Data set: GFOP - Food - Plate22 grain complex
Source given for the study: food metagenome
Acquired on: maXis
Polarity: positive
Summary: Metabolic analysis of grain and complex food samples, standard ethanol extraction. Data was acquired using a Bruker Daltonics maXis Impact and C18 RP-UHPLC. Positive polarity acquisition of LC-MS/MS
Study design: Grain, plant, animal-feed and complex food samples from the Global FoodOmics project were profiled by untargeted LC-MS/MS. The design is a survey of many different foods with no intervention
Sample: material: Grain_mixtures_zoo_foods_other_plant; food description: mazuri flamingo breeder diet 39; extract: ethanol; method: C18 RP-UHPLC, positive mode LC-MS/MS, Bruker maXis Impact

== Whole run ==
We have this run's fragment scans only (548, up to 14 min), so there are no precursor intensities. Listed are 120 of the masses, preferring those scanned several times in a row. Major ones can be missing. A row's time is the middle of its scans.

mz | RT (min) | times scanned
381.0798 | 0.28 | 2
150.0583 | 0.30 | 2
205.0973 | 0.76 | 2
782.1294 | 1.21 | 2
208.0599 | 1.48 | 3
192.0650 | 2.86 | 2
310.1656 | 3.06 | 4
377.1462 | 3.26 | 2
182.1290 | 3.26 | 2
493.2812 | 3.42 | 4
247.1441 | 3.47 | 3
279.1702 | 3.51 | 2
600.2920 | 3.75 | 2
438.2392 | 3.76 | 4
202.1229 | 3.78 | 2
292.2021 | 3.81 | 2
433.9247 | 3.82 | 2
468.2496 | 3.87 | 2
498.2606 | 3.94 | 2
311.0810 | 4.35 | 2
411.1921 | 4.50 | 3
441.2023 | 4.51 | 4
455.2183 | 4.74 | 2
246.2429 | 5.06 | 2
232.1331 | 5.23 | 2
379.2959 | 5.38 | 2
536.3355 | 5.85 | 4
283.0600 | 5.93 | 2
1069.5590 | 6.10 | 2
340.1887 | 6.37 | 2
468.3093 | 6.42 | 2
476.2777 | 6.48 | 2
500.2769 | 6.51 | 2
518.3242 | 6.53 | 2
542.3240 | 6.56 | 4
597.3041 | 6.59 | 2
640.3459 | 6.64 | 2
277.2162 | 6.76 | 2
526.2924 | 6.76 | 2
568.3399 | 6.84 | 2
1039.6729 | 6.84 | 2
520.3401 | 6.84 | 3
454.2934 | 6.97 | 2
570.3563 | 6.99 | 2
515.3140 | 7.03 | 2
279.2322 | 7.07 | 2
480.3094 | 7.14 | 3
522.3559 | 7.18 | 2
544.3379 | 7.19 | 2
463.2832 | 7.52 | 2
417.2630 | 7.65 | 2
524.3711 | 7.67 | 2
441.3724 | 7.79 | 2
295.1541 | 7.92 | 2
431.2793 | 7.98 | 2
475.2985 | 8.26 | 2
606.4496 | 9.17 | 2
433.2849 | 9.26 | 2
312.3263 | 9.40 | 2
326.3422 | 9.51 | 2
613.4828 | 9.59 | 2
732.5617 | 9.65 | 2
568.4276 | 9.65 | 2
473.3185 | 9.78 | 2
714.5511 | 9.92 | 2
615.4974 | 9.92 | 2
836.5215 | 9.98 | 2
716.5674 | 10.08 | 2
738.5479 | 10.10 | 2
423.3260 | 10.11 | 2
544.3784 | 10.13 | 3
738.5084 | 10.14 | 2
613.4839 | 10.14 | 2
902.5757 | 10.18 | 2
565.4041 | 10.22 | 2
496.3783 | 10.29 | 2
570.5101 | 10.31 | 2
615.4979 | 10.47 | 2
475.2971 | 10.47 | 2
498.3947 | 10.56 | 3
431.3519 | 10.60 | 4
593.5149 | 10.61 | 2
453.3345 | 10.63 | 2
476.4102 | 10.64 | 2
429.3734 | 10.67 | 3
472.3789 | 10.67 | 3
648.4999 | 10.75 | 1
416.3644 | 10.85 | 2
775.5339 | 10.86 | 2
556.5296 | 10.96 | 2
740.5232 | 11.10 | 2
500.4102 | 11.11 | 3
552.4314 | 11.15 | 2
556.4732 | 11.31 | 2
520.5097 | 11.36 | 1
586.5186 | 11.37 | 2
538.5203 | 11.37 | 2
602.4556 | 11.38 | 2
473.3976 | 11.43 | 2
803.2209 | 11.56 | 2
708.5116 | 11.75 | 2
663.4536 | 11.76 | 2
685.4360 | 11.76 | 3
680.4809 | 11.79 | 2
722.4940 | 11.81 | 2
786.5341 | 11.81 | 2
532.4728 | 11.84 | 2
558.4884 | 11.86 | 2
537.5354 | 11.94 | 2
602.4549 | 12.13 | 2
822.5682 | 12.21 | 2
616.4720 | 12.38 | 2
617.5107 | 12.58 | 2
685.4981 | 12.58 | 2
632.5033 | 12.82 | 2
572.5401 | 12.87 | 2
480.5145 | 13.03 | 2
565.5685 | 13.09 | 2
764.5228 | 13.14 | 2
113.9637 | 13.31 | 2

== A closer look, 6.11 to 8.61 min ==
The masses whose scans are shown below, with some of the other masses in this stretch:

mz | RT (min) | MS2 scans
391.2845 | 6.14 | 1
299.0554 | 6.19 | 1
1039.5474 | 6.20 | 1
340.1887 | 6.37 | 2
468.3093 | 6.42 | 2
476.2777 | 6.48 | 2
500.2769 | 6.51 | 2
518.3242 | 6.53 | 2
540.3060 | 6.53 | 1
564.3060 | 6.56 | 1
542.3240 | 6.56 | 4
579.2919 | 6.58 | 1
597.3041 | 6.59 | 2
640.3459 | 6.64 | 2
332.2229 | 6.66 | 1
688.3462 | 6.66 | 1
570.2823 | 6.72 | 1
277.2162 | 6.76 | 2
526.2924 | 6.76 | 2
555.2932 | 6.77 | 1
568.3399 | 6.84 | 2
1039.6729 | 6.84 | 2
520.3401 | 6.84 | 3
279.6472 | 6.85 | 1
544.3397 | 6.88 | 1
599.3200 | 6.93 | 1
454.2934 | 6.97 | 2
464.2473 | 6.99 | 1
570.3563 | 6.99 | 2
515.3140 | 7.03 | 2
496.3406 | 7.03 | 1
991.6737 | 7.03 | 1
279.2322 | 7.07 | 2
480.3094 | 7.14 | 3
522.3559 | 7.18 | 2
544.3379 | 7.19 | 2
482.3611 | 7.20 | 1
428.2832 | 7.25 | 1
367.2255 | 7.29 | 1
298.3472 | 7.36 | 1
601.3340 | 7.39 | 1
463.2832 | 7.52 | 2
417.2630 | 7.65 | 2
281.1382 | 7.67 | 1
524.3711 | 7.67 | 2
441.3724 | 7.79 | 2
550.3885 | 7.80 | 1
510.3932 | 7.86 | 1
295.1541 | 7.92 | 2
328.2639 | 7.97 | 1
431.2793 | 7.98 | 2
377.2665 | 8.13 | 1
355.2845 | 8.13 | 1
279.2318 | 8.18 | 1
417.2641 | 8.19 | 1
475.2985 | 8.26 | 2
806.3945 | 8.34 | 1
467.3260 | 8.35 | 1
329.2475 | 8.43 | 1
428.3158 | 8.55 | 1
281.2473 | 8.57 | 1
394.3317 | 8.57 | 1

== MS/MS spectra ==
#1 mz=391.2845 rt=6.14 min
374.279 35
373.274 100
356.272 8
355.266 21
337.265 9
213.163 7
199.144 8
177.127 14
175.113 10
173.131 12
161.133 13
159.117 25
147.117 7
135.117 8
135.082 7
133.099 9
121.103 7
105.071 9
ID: [M+H]+ of C24H38O4; a weak lead is CC(CCC(=O)O)C1CCC2C3CC(=O)C4CC(O)CCC4(C)C3CCC12C or something close to it. (p = 0.58). Class: Steroids and steroid derivatives.
Fragment ions:
- 373.274: C24H37O3+ (H2O lost)
- 177.127: C12H17O+
- 161.133: C12H17+
- 159.117: C12H15+
- 147.117: C11H15+
- 135.117: C10H15+
- 105.071: C8H9+
Ranked candidates for C24H38O4 [M+H]+:
- CC(CCC(=O)O)C1CCC2C3CC(=O)C4CC(O)CCC4(C)C3CCC12C (0.27)
- 3a,7k-chenodeoxy-cholic-acid, CC(CCC(=O)O)C1CCC2C3C(=O)CC4CC(O)CCC4(C)C3CCC12C (0.06)
- 3beta-Hydroxy-11-oxo-5beta-cholan-24-oic Acid, CC(CCC(=O)O)C1CCC2C3CCC4CC(O)CCC4(C)C3C(=O)CC12C (0.04)
- none of these (0.63)

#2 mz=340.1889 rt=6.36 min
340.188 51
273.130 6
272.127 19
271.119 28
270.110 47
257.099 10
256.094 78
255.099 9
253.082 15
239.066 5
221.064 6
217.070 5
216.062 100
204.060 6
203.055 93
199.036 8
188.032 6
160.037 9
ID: Mass differences fit C5H8 to 272.127. Ranked ion formulas (unconfirmed): C14H31NO6P+, score 0.09. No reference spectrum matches.

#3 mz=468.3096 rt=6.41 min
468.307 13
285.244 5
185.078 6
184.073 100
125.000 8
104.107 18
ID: Fragments are those of a lysophosphatidylcholine. Mass fits LPC 14:0, C22H46NO7P, as [M+H]+.
Fragment ions:
- 468.307: C22H47NO7P+ (precursor)
- 184.073: C5H15NO4P+
- 125.000: C2H6O4P+
- 104.107: C5H14NO+

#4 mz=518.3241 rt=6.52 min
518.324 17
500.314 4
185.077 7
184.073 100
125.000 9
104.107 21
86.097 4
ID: Level 3: LPC 18:3 | C26H48NO7P | [M+H]+. The chain is known only by its carbons and double bonds.
Fragment ions:
- 518.324: C26H49NO7P+ (precursor)
- 500.314: C26H47NO6P+ (H2O lost)
- 184.073: C5H15NO4P+
- 125.000: C2H6O4P+
- 104.107: C5H14NO+
- 86.097: C5H12N+

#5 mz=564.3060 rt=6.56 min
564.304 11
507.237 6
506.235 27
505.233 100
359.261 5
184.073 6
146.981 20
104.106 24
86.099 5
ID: Likely the lipid LPC 20:5 (C28H48NO7P, [M+Na]+). (p = 0.73).
Fragment ions:
- 564.304: C28H48NNaO7P+ (precursor)
- 505.233: C25H39NaO7P+ (C3H9N lost)
- 146.981: C2H5NaO4P+
- 104.106: C5H14NO+

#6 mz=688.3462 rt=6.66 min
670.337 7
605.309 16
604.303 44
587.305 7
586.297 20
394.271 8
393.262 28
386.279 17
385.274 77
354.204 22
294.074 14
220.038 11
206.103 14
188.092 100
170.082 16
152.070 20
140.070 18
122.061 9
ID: [M+H]+ of C33H54NO12P; a weak lead is CCC=CCC=CCC=CCC=CCC=CCC=CCCC(=O)OC(CO)COP(=O)(O)OCCNCC1(O)OCC(O)C(O)C1O or something close to it. (p = 0.51).
Fragment ions:
- 670.337: C33H53NO11P+ (H2O lost)
- 604.303: C32H47NO8P+
- 586.297: C25H49NO12P+
- 394.271: C19H41NO5P+
- 393.262: C23H37O5+
- 385.274: C25H37O3+
- 354.204: C15H33NO6P+
- 294.074: C10H17NO7P+
- 206.103: C8H16NO5+
- 188.092: C8H14NO4+
- 170.082: C8H12NO3+
- 152.070: C8H10NO2+
- 140.070: C7H10NO2+
- 122.061: C7H8NO+
Ranked candidates for C33H54NO12P [M+H]+:
- CCC=CCC=CCC=CCC=CCC=CCC=CCCC(=O)OC(CO)COP(=O)(O)OCCNCC1(O)OCC(O)C(O)C1O (0.37)
- CCC=CCC=CCC=CCC=CCC=CCC=CCCC(=O)OCC(O)COP(=O)(O)OCCNCC1(O)OCC(O)C(O)C1O (0.33)
- none of these (0.30)

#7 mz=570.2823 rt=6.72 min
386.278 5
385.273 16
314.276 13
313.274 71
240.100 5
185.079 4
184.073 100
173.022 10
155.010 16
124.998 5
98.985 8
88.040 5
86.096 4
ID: A weak lead: LPS 22:6, C28H44NO9P, [M+H]+. The call may need more than this one scan. (p = 0.57).
Fragment ions:
- 385.273: C25H37O3+
- 313.274: C19H37O3+
- 240.100: C8H19NO5P+
- 184.073: C5H15NO4P+
- 173.022: C3H10O6P+
- 155.010: C3H8O5P+
- 98.985: H4O4P+
- 88.040: C3H6NO2+
- 86.096: C5H12N+

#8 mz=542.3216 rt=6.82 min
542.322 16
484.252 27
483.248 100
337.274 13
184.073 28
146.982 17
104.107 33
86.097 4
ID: This mass peaks at the same time as that of scan 5, and together they fit one molecule, C28H48NO7P, as [M+Na]+ there and [M+H]+ here. Going by this scan only: C26H50NNaO7P+; most likely C26H50NO7P as [M+Na]+. No structure assigned. (p = 0.99). Class: Glycerophospholipids.
Fragment ions:
- 483.248: C23H41NaO7P+ (C3H9N lost)
- 337.274: C21H37O3+
- 146.982: C2H5NaO4P+
- 104.107: C5H14NO+
- 86.097: C5H12N+

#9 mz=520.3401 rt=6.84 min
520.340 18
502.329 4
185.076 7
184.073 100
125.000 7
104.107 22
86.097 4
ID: LPC 18:2, C26H50NO7P, [M+H]+; lysophosphatidylcholine by its class-specific fragments.
Fragment ions:
- 520.340: C26H51NO7P+ (precursor)
- 502.329: C26H49NO6P+ (H2O lost)
- 184.073: C5H15NO4P+
- 125.000: C2H6O4P+
- 104.107: C5H14NO+
- 86.097: C5H12N+

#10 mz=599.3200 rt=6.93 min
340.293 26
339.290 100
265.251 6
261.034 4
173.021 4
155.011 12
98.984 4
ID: C27H52O12P+; most likely C27H51O12P as [M+H]+. No structure assigned. (p = 0.99). Class: Glycerophospholipids.
Fragment ions:
- 339.290: C21H39O3+
- 265.251: C18H33O+
- 173.021: C3H10O6P+
- 155.011: C3H8O5P+
- 98.984: H4O4P+

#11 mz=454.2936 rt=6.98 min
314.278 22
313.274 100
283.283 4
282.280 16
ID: lysophosphatidylethanolamine; LPE 16:0; C21H44NO7P; [M+H]+.
Fragment ions:
- 313.274: C19H37O3+
- 282.280: C18H36NO+

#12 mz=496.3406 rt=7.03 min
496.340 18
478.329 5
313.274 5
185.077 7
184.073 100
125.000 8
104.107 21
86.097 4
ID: Level 3: LPC 16:0 | C24H50NO7P | [M+H]+.
Fragment ions:
- 496.340: C24H51NO7P+ (precursor)
- 478.329: C24H49NO6P+ (H2O lost)
- 313.274: C19H37O3+
- 184.073: C5H15NO4P+
- 125.000: C2H6O4P+
- 104.107: C5H14NO+
- 86.097: C5H12N+

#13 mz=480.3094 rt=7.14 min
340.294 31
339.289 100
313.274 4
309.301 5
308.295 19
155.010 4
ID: LPE 18:1, C23H46NO7P, [M+H]+; lysophosphatidylethanolamine by its class-specific fragments.
Fragment ions:
- 339.289: C21H39O3+
- 313.274: C19H37O3+
- 308.295: C20H38NO+
- 155.010: C3H8O5P+

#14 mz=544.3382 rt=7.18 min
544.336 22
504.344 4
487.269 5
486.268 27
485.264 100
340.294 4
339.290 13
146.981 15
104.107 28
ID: C26H52NO7P, [M+Na]+: LPC 18:1 or an isomer (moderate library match). Compound class: lysophosphatidylcholine.
Fragment ions:
- 544.336: C26H52NNaO7P+ (precursor)
- 485.264: C23H43NaO7P+ (C3H9N lost)
- 339.290: C21H39O3+
- 146.981: C2H5NaO4P+
- 104.107: C5H14NO+

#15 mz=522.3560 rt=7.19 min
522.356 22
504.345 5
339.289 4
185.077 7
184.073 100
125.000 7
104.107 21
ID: Comes out with scan 14, and together they fit one molecule, C26H52NO7P, as [M+Na]+ there and [M+H]+ here. Level 3: LPC 18:1 | C26H52NO7P | [M+H]+.
Fragment ions:
- 522.356: C26H53NO7P+ (precursor)
- 504.345: C26H51NO6P+ (H2O lost)
- 339.289: C21H39O3+
- 184.073: C5H15NO4P+
- 125.000: C2H6O4P+
- 104.107: C5H14NO+

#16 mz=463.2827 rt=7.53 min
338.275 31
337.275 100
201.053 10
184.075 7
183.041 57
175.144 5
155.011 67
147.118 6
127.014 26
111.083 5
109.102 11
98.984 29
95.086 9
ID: Ion formula probably C23H44O7P+. This ion alone may not settle the call.

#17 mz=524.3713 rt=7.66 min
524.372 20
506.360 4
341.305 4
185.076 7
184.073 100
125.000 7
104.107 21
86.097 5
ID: LPC 18:0, C26H54NO7P, [M+H]+; lysophosphatidylcholine by its class-specific fragments.
Fragment ions:
- 524.372: C26H55NO7P+ (precursor)
- 506.360: C26H53NO6P+ (H2O lost)
- 341.305: C21H41O3+
- 184.073: C5H15NO4P+
- 125.000: C2H6O4P+
- 104.107: C5H14NO+
- 86.097: C5H12N+

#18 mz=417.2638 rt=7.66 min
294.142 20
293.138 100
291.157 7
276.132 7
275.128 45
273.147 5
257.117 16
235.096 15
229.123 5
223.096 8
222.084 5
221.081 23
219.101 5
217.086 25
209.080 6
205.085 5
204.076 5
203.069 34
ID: [M+H]+ of C25H36O5; best candidate, uncertain: Colupox a, CC(C)=CCC1(CC=C(C)C)C(=O)C(C(=O)C(C)C)=C2OC(C(C)(C)O)CC2=C1O. (p = 0.54).
Fragment ions:
- 293.138: C16H21O5+
- 275.128: C16H19O4+
- 257.117: C16H17O3+
- 235.096: C13H15O4+
- 229.123: C15H17O2+
- 223.096: C12H15O4+
- 221.081: C12H13O4+
- 219.101: C13H15O3+
- 217.086: C13H13O3+
- 209.080: C11H13O4+
- 205.085: C12H13O3+
Ranked candidates for C25H36O5 [M+H]+:
- Colupox a, CC(C)=CCC1(CC=C(C)C)C(=O)C(C(=O)C(C)C)=C2OC(C(C)(C)O)CC2=C1O (0.54)
- CC(C)=CCC1=C2OC(C(C)(C)O)CC2(CC=C(C)C)C(=O)C(C(=O)C(C)C)=C1O (0.07)
- Colupox b, CC(C)=CCC12CC(C(C)C)OC1=C(CC1OC1(C)C)C(O)=C(C(=O)C(C)C)C2=O (0.03)
- none of these (0.36)

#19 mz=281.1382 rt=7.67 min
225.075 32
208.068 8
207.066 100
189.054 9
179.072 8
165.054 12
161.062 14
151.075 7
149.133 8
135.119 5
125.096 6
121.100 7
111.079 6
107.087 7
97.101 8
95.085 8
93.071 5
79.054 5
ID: C15H21O5+; most likely C15H20O5 as [M+H]+. No structure assigned. (p = 0.93).
Fragment ions:
- 225.075: C11H13O5+ (C4H8 lost)
- 207.066: C11H11O4+ (C4H10O lost)
- 165.054: C9H9O3+
- 151.075: C9H11O2+
- 149.133: C11H17+
- 125.096: C8H13O+
- 97.101: C7H13+
- 95.085: C7H11+
- 79.054: C6H7+

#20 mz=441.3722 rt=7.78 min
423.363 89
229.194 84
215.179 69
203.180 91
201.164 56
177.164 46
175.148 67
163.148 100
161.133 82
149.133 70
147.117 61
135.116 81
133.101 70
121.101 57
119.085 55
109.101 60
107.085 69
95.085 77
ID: [M+H]+ of Soyaspongenol C (C30H48O2); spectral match. CC1(C)C=CC2(C)CCC3(C)C(=CCC4C5(C)CCC(O)C(C)(CO)C5CCC43C)C2C1. Belongs to Prenol lipids.
Fragment ions:
- 423.363: C30H47O+ (H2O lost)
- 229.194: C17H25+
- 215.179: C16H23+
- 203.180: C15H23+
- 201.164: C15H21+
- 177.164: C13H21+
- 175.148: C13H19+
- 163.148: C12H19+
- 161.133: C12H17+
- 149.133: C11H17+
- 147.117: C11H15+
- 135.116: C10H15+
- 133.101: C10H13+
- 121.101: C9H13+
- 119.085: C9H11+
- 109.101: C8H13+
- 107.085: C8H11+
- 95.085: C7H11+

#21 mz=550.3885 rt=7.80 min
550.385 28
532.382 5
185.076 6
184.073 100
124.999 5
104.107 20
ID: Lipid: LPC 20:1 (C28H56NO7P, [M+H]+). Double-bond position and branching are not determined.
Fragment ions:
- 550.385: C28H57NO7P+ (precursor)
- 184.073: C5H15NO4P+
- 124.999: C2H6O4P+
- 104.107: C5H14NO+

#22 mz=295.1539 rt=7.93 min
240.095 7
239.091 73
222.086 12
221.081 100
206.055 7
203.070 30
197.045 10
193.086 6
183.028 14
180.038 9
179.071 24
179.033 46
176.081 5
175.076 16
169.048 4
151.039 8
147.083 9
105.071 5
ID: C16H23O5+; most likely C16H22O5 as [M+H]+. No structure assigned. (p = 0.98).
Fragment ions:
- 239.091: C12H15O5+ (C4H8 lost)
- 221.081: C12H13O4+ (C4H10O lost)
- 197.045: C9H9O5+ (C7H14 lost)
- 193.086: C11H13O3+
- 183.028: C8H7O5+
- 179.071: C10H11O3+
- 179.033: C9H7O4+
- 151.039: C8H7O3+
- 105.071: C8H9+

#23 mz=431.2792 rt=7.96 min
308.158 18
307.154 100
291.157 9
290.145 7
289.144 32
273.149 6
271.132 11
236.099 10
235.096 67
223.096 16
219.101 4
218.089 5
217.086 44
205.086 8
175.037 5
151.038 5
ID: Level 3: related to the [M+H]+ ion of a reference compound, CCC(C)C(=O)C1C(=O)C(C)=C2OC(C(C)(O)CCC=C(C)C)CC2(CC=C(C)C)C1=O, with -CH2 (-14.0157 Da). Ion C26H39O5+, neutral C26H38O5. The scaffold is a hypothesis.
Fragment ions:
- 307.154: C17H23O5+
- 289.144: C17H21O4+
- 273.149: C17H21O3+
- 235.096: C13H15O4+
- 223.096: C12H15O4+
- 217.086: C13H13O3+

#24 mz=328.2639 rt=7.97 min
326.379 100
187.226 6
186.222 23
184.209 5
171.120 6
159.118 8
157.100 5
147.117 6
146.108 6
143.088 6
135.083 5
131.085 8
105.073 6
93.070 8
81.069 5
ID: Low-mass fragments fit 147.117 C11H15+, 131.085 C10H11+, 93.070 C7H9+. Formula: undetermined. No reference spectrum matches.

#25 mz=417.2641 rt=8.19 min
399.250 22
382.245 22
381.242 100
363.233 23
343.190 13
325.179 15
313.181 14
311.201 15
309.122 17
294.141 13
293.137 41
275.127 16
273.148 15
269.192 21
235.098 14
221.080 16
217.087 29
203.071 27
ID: Composition C25H37O5+; not identified further. (p = 0.98).
Fragment ions:
- 381.242: C25H33O3+ (2 H2O lost)
- 363.233: C25H31O2+ (3 H2O lost)
- 343.190: C21H27O4+ (C4H10O lost)
- 313.181: C20H25O3+
- 311.201: C21H27O2+
- 293.137: C16H21O5+
- 275.127: C16H19O4+
- 273.148: C17H21O3+
- 221.080: C12H13O4+
- 217.087: C13H13O3+
Ranked candidates for C25H36O5 [M+H]+:
- Colupox a, CC(C)=CCC1(CC=C(C)C)C(=O)C(C(=O)C(C)C)=C2OC(C(C)(C)O)CC2=C1O (0.20)
- CC(C)=CCC12CC3C(CC(C(C)(C)O)C3(C)C)(C(=O)C(C(=O)C(C)C)=C1O)C2=O (0.03)
- none of these (0.77)

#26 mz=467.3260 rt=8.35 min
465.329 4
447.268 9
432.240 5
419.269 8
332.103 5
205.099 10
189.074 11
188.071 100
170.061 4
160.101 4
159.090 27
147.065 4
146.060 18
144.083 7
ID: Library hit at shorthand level: FA 18:2 amide of tryptophan | C29H42N2O3 | [M+H]+. The chain is known only by its carbons and double bonds. Compound class: N-acyl amide.
Fragment ions:
- 188.071: C11H10NO2+
- 146.060: C9H8NO+

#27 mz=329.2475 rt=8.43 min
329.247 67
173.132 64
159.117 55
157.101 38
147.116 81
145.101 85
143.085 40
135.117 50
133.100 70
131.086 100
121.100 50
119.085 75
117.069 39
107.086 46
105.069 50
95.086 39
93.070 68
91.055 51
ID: Composition C22H33O2+; not identified further. (p = 1.00).
Fragment ions:
- 329.247: C22H33O2+ (precursor)
- 173.132: C13H17+
- 159.117: C12H15+
- 157.101: C12H13+
- 147.116: C11H15+
- 145.101: C11H13+
- 143.085: C11H11+
- 135.117: C10H15+
- 133.100: C10H13+
- 131.086: C10H11+
- 119.085: C9H11+
- 107.086: C8H11+
- 105.069: C8H9+
- 95.086: C7H11+
- 93.070: C7H9+

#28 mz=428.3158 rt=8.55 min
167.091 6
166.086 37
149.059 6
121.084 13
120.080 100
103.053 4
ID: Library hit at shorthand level: FA 18:2 amide of phenylalanine | C27H41NO3 | [M+H]+. Class: N-acyl amide.
Fragment ions:
- 166.086: C9H12NO2+
- 149.059: C9H9O2+
- 120.080: C8H10N+
- 103.053: C8H7+

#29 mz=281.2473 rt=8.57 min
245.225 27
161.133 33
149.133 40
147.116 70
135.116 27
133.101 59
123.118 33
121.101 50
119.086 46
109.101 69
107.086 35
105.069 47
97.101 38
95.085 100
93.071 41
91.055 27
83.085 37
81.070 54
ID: Composition C18H33O2+; not identified further. (p = 1.00). Class: Fatty Acyls.
Fragment ions:
- 149.133: C11H17+
- 135.116: C10H15+
- 133.101: C10H13+
- 121.101: C9H13+
- 119.086: C9H11+
- 109.101: C8H13+
- 107.086: C8H11+
- 105.069: C8H9+
- 97.101: C7H13+
- 95.085: C7H11+
- 93.071: C7H9+
- 91.055: C7H7+
- 83.085: C6H11+
- 81.070: C6H9+

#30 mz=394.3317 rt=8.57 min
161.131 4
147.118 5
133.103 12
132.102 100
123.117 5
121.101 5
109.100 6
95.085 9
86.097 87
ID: A weak lead: FA 18:2 amide of leucine, C24H43NO3, [M+H]+. (p = 0.64).
Fragment ions:
- 161.131: C12H17+
- 132.102: C6H14NO2+
- 123.117: C9H15+
- 121.101: C9H13+
- 95.085: C7H11+
- 86.097: C5H12N+

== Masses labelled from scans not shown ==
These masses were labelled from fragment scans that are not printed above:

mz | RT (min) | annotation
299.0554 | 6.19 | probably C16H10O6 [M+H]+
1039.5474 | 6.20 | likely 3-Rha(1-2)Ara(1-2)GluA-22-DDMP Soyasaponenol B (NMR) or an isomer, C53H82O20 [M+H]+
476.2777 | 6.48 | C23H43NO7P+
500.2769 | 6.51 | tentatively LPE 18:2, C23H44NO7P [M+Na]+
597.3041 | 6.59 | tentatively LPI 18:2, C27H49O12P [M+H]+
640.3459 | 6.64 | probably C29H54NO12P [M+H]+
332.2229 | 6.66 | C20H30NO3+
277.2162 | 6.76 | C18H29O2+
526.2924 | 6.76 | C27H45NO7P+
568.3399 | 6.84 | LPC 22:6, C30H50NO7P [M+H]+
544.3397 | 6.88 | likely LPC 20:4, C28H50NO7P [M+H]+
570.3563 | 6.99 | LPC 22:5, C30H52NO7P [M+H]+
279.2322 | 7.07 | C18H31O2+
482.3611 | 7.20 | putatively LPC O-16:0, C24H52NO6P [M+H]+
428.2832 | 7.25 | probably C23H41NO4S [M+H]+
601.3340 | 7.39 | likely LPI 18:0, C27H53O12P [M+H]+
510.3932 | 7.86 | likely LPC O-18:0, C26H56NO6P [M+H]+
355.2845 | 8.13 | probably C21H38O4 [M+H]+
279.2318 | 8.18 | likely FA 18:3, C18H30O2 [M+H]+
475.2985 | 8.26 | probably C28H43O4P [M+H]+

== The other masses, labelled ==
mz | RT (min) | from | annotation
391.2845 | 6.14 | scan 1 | tentatively CC(CCC(=O)O)C1CCC2C3CC(=O)C4CC(O)CCC4(C)C3CCC12C or an isomer, C24H38O4 [M+H]+
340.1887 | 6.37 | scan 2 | not assigned
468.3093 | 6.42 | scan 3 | LPC 14:0, C22H46NO7P [M+H]+
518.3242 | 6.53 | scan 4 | LPC 18:3, C26H48NO7P [M+H]+
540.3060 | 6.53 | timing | probably [M+Na]+ of the molecule that gives 518.3242 (LPC 18:3)
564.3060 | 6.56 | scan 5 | likely LPC 20:5, C28H48NO7P [M+Na]+
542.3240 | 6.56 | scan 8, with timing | probably C26H50NO7P [M+Na]+, though it may just be [M+H]+ of the molecule that gives 564.3060 (likely LPC 20:5)
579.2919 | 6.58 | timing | probably [M+H-H2O]+ of the molecule that gives 597.3041 (tentatively LPI 18:2)
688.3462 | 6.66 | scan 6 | tentatively CCC=CCC=CCC=CCC=CCC=CCC=CCCC(=O)OC(CO)COP(=O)(O)OCCNCC1(O)OCC(O)C(O)C1O or an isomer, C33H54NO12P [M+H]+
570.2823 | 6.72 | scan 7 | tentatively LPS 22:6, C28H44NO9P [M+H]+
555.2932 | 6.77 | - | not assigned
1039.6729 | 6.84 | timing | probably [2M+H]+ of the molecule that gives 520.3401 (LPC 18:2)
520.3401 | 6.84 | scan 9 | LPC 18:2, C26H50NO7P [M+H]+
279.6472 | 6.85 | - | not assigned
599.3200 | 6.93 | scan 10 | probably C27H51O12P [M+H]+
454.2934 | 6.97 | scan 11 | LPE 16:0, C21H44NO7P [M+H]+
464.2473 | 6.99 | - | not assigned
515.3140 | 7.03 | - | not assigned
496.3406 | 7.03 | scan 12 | LPC 16:0, C24H50NO7P [M+H]+
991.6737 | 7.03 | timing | probably [2M+H]+ of the molecule that gives 496.3406 (LPC 16:0)
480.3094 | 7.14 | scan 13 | LPE 18:1, C23H46NO7P [M+H]+
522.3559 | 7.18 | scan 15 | LPC 18:1, C26H52NO7P [M+H]+
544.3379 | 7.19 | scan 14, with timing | probably [M+Na]+ of the molecule that gives 522.3559 (LPC 18:1)
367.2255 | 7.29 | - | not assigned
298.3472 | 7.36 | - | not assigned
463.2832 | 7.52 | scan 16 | tentatively C23H44O7P+
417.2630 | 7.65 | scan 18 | tentatively Colupox a, C25H36O5 [M+H]+
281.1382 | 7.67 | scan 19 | probably C15H20O5 [M+H]+
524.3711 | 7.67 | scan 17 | LPC 18:0, C26H54NO7P [M+H]+
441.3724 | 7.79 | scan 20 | putatively Soyaspongenol C, C30H48O2 [M+H]+
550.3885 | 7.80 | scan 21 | LPC 20:1, C28H56NO7P [M+H]+
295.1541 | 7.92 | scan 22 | probably C16H22O5 [M+H]+
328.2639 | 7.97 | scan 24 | not assigned
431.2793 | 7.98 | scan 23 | probably C26H38O5 [M+H]+
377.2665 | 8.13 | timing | probably [M+Na]+ of the molecule that gives 355.2845 (C21H38O4)
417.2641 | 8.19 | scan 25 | C25H37O5+
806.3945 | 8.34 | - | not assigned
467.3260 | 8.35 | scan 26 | putatively FA 18:2 amide of tryptophan, C29H42N2O3 [M+H]+
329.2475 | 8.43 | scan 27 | C22H33O2+
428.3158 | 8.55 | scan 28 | putatively FA 18:2 amide of phenylalanine, C27H41NO3 [M+H]+
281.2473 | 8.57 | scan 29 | C18H33O2+
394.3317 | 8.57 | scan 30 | tentatively FA 18:2 amide of leucine, C24H43NO3 [M+H]+

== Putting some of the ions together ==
- At 6.53 min, 2 masses probably come from one molecule, LPC 18:3 (C26H48NO7P): 518.3242 [M+H]+ and 540.3060 [M+Na]+.
- At 6.59 min, 2 masses probably come from one molecule, tentatively LPI 18:2 (C27H49O12P): 597.3041 [M+H]+ and 579.2919 [M+H-H2O]+.
- At 6.84 min, 2 masses probably come from one molecule, LPC 18:2 (C26H50NO7P): 520.3401 [M+H]+ and 1039.6729 [2M+H]+.
- At 7.03 min, 2 masses probably come from one molecule, LPC 16:0 (C24H50NO7P): 496.3406 [M+H]+ and 991.6737 [2M+H]+.
- At 7.18 min, 2 masses probably come from one molecule, LPC 18:1 (C26H52NO7P): 522.3559 [M+H]+ and 544.3379 [M+Na]+.
- At 8.13 min, 2 masses probably come from one molecule, C21H38O4: 355.2845 [M+H]+ and 377.2665 [M+Na]+.